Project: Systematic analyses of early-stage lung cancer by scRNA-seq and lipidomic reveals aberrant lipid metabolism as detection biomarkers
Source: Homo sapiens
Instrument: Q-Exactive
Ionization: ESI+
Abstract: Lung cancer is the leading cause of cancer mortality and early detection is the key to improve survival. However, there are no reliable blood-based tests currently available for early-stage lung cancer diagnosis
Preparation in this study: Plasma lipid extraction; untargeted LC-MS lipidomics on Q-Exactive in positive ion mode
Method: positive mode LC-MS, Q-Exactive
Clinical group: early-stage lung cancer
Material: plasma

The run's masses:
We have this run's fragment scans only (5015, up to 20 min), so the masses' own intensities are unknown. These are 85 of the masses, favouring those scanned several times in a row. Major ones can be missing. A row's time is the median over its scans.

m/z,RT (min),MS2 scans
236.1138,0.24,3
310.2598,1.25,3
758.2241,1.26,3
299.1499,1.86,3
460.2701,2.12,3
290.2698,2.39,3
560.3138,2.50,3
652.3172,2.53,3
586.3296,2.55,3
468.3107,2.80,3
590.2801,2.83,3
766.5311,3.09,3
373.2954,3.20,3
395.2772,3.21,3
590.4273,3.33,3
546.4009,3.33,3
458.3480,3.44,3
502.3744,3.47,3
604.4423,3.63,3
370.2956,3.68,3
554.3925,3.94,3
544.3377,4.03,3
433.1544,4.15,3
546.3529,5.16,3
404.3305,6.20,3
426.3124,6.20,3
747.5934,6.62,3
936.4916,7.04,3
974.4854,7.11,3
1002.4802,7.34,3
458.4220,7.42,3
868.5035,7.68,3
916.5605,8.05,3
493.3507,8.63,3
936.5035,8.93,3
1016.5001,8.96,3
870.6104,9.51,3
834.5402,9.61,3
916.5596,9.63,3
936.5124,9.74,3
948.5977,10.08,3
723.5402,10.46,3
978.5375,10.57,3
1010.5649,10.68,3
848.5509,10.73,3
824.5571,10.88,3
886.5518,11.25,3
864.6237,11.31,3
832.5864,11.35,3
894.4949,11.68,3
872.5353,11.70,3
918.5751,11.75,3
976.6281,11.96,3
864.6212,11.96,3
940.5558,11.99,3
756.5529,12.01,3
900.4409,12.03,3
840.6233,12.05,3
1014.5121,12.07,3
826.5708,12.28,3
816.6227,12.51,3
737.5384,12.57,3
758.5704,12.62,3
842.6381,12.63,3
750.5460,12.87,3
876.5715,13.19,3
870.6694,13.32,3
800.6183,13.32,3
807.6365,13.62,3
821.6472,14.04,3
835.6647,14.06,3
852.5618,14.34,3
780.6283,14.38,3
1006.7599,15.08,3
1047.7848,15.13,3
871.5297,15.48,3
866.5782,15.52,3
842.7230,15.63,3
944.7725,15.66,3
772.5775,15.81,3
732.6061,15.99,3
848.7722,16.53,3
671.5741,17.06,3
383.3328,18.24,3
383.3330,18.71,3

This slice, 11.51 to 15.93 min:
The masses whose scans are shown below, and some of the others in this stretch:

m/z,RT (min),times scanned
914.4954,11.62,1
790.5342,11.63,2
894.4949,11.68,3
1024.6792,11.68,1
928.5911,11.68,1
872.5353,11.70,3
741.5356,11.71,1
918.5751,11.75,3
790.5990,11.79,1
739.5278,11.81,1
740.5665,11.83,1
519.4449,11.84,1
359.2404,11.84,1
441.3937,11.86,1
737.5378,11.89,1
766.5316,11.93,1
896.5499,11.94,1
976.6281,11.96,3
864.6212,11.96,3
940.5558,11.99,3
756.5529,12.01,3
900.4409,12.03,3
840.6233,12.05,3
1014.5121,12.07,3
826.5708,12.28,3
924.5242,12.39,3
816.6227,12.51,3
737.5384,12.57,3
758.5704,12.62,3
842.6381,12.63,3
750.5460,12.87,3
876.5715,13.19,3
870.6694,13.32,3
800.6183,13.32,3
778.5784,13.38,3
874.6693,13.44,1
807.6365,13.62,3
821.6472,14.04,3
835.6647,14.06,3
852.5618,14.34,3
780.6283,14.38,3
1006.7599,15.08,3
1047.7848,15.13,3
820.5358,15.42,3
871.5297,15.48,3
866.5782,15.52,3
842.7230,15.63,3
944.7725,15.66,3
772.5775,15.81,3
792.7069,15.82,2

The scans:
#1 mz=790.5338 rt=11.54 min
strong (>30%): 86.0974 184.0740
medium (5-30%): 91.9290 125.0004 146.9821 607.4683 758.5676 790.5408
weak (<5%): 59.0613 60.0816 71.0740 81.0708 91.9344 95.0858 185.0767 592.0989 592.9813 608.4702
Ion formula probably C45H77NO8P+.
Peaks: m/z 86.0974 C5H12N+; m/z 125.0004 C2H6O4P+; m/z 790.5408 precursor

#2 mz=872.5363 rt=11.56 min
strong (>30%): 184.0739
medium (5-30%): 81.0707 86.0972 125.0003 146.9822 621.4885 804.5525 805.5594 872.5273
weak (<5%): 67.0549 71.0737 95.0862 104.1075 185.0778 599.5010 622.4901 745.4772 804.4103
Fragments with one fitting formula: 86.0972 C5H12N+, 81.0707 C6H9+.

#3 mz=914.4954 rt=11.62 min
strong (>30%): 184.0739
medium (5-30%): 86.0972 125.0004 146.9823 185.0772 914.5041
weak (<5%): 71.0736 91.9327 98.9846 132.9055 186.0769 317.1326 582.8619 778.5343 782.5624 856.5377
Likely formula C48H78NO11P ([M+K]+, ion C48H78KNO11P+).
Peaks: m/z 86.0972 C5H12N+; m/z 914.5041 precursor

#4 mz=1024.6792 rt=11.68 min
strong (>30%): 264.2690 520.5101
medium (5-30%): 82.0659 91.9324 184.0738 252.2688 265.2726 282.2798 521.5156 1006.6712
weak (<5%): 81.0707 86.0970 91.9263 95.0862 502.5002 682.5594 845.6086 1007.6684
Likely formula C52H97NO18 ([M+H]+, ion C52H98NO18+). Likely class: Sphingolipids.
Peaks: m/z 82.0659 C5H8N+; m/z 252.2688 C17H34N+; m/z 264.2690 C18H34N+; m/z 282.2798 C18H36NO+; m/z 502.5002 C34H64NO+; m/z 1006.6712 C52H96NO17+ (H2O lost)

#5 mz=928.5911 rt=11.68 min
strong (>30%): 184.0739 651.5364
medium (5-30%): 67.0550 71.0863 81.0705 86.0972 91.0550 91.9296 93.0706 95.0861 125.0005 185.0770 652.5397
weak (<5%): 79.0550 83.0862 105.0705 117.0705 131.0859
Ion formula probably C49H87NO13P+. This scan alone may not settle the call.
Peaks: m/z 67.0550 C5H7+; m/z 71.0863 C5H11+; m/z 79.0550 C6H7+; m/z 81.0705 C6H9+; m/z 91.0550 C7H7+; m/z 93.0706 C7H9+; m/z 95.0861 C7H11+; m/z 105.0705 C8H9+; m/z 125.0005 C2H6O4P+

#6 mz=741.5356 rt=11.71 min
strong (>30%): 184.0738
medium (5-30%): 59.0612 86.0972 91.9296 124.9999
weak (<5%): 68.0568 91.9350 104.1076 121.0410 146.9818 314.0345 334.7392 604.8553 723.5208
Fragments with one fitting formula: 86.0972 C5H12N+, 59.0612 C2H7N2+.

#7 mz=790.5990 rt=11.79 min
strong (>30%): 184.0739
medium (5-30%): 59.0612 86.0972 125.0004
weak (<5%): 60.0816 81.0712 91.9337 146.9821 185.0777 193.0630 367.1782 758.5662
Fragments with one fitting formula: 86.0972 C5H12N+, 59.0612 C2H7N2+.

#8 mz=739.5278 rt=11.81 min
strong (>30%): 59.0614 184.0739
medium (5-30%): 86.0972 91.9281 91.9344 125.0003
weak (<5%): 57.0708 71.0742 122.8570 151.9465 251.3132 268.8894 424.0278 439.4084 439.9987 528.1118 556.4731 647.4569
Fragments with one fitting formula: 86.0972 C5H12N+, 59.0614 C2H7N2+.

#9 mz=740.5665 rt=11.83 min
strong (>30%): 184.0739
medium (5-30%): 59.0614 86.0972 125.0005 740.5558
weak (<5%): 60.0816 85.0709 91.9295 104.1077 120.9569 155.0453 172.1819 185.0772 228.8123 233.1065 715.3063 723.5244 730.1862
Likely the lipid PC O-34:4 (C42H78NO7P, [M+H]+).
Peaks: m/z 86.0972 C5H12N+; m/z 125.0005 C2H6O4P+; m/z 740.5558 precursor

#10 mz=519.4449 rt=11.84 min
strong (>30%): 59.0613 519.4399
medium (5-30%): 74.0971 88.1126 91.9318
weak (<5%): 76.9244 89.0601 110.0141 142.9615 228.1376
Fragments with one fitting formula: 88.1126 C5H14N+, 74.0971 C4H12N+, 59.0613 C2H7N2+.

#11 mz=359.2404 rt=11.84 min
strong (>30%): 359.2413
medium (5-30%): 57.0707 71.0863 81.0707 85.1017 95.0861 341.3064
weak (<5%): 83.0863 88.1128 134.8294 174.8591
Likely formula C17H36O6 ([M+Na]+, ion C17H36NaO6+). Likely class: Organooxygen compounds. Another ion of the same compound would help confirm this.
Peaks: m/z 57.0707 C4H9+; m/z 71.0863 C5H11+; m/z 81.0707 C6H9+; m/z 83.0863 C6H11+; m/z 85.1017 C6H13+; m/z 95.0861 C7H11+; m/z 359.2413 precursor

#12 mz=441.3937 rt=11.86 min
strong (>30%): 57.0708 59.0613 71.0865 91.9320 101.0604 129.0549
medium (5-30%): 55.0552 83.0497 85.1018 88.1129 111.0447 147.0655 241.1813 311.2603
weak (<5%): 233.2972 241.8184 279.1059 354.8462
Likely formula C27H52O4 ([M+H]+, ion C27H53O4+). Likely class: Fatty Acyls.
Structure candidates for C27H52O4 [M+H]+, most likely first: CCCCCCCCCCCCCOC(=O)CCCCC(=O)OCCCCCCCC (in silico): 0.14; something else: 0.86
Peaks: m/z 55.0552 C4H7+; m/z 57.0708 C4H9+; m/z 71.0865 C5H11+; m/z 83.0497 C5H7O+; m/z 85.1018 C6H13+; m/z 101.0604 C5H9O2+; m/z 111.0447 C6H7O2+; m/z 129.0549 C6H9O3+; m/z 147.0655 C6H11O4+; m/z 241.1813 C14H25O3+; m/z 311.2603 C19H35O3+

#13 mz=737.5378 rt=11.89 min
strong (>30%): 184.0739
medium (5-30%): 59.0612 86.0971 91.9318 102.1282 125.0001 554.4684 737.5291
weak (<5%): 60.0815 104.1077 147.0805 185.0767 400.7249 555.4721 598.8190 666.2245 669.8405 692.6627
Fragments with one fitting formula: 102.1282 C6H16N+, 86.0971 C5H12N+, 59.0612 C2H7N2+.

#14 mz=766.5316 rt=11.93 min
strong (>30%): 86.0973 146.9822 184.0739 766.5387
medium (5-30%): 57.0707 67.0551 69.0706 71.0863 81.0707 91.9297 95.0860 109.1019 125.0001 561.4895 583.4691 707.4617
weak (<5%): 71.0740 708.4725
Composition C41H78NNaO8P+; not identified further. Likely class: Glycerophospholipids. This scan alone may not settle the call.
Peaks: m/z 57.0707 C4H9+; m/z 67.0551 C5H7+; m/z 69.0706 C5H9+; m/z 71.0863 C5H11+; m/z 81.0707 C6H9+; m/z 86.0973 C5H12N+; m/z 95.0860 C7H11+; m/z 109.1019 C8H13+; m/z 146.9822 C2H5NaO4P+; m/z 707.4617 C38H69NaO8P+ (C3H9N lost); m/z 766.5387 precursor

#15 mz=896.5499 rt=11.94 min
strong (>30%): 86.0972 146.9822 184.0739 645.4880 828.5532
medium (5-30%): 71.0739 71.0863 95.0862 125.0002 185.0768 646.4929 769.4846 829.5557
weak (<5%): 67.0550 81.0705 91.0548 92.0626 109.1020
Ion formula probably C49H80NNaO10P+. Another ion of the same compound would help confirm this.
Peaks: m/z 67.0550 C5H7+; m/z 71.0863 C5H11+; m/z 81.0705 C6H9+; m/z 86.0972 C5H12N+; m/z 95.0862 C7H11+; m/z 146.9822 C2H5NaO4P+

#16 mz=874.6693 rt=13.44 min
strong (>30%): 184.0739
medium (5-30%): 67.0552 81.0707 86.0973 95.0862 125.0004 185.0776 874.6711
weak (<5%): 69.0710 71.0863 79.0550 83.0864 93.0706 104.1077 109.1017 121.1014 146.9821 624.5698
Likely formula C52H92NO7P ([M+H]+, ion C52H93NO7P+). Likely class: Glycerophospholipids. This scan alone may not settle the call.
Peaks: m/z 67.0552 C5H7+; m/z 81.0707 C6H9+; m/z 86.0973 C5H12N+; m/z 95.0862 C7H11+; m/z 125.0004 C2H6O4P+; m/z 874.6711 precursor

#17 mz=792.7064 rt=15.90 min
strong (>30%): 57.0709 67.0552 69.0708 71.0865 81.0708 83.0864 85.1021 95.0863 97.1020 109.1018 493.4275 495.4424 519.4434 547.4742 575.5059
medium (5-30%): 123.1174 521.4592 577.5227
triacylglycerol; TG 46:2; C49H90O6; [M+NH4]+.
Peaks: m/z 57.0709 C4H9+; m/z 67.0552 C5H7+; m/z 69.0708 C5H9+; m/z 71.0865 C5H11+; m/z 81.0708 C6H9+; m/z 83.0864 C6H11+; m/z 85.1021 C6H13+; m/z 95.0863 C7H11+; m/z 97.1020 C7H13+; m/z 109.1018 C8H13+; m/z 123.1174 C9H15+; m/z 493.4275 C31H57O4+; m/z 495.4424 C31H59O4+; m/z 519.4434 C33H59O4+; m/z 521.4592 C33H61O4+; m/z 547.4742 C35H63O4+; m/z 575.5059 C37H67O4+; m/z 577.5227 C37H69O4+

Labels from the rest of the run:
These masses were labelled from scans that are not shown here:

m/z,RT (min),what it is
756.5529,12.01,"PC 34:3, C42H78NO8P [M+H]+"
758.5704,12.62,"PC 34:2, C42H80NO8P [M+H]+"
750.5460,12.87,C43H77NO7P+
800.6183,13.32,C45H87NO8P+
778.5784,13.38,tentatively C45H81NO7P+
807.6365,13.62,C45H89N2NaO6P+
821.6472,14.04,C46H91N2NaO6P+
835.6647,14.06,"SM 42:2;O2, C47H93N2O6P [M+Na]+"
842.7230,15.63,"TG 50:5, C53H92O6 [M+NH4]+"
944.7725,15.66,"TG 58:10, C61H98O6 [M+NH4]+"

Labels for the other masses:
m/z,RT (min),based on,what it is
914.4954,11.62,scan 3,probably C48H78NO11P [M+K]+
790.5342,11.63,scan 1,tentatively C45H77NO8P+
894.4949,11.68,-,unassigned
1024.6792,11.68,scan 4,probably C52H97NO18 [M+H]+
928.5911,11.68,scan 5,tentatively C49H87NO13P+
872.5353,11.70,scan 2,unassigned
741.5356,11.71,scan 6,unassigned
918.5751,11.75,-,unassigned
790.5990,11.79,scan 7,unassigned
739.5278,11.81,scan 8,unassigned
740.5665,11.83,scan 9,"likely PC O-34:4, C42H78NO7P [M+H]+"
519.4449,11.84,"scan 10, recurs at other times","unassigned (perhaps background, or a peak's tail)"
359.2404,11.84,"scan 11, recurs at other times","probably C17H36O6 [M+Na]+ (perhaps background, or a peak's tail)"
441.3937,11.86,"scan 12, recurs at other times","probably C27H52O4 [M+H]+ (perhaps background, or a peak's tail)"
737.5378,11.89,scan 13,unassigned
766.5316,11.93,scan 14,probably C41H78NNaO8P+
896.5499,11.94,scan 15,tentatively C49H80NNaO10P+
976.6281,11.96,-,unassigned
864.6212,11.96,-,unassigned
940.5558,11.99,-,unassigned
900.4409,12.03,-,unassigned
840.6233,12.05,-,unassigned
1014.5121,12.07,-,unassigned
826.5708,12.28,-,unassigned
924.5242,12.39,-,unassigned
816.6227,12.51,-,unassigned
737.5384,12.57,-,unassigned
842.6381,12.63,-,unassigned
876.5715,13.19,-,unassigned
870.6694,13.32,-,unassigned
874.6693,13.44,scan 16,probably C52H92NO7P [M+H]+
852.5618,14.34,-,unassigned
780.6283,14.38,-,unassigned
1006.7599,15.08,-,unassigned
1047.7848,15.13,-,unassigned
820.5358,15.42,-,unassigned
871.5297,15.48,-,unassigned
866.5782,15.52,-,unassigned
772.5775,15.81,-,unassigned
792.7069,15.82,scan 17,"TG 46:2, C49H90O6 [M+NH4]+"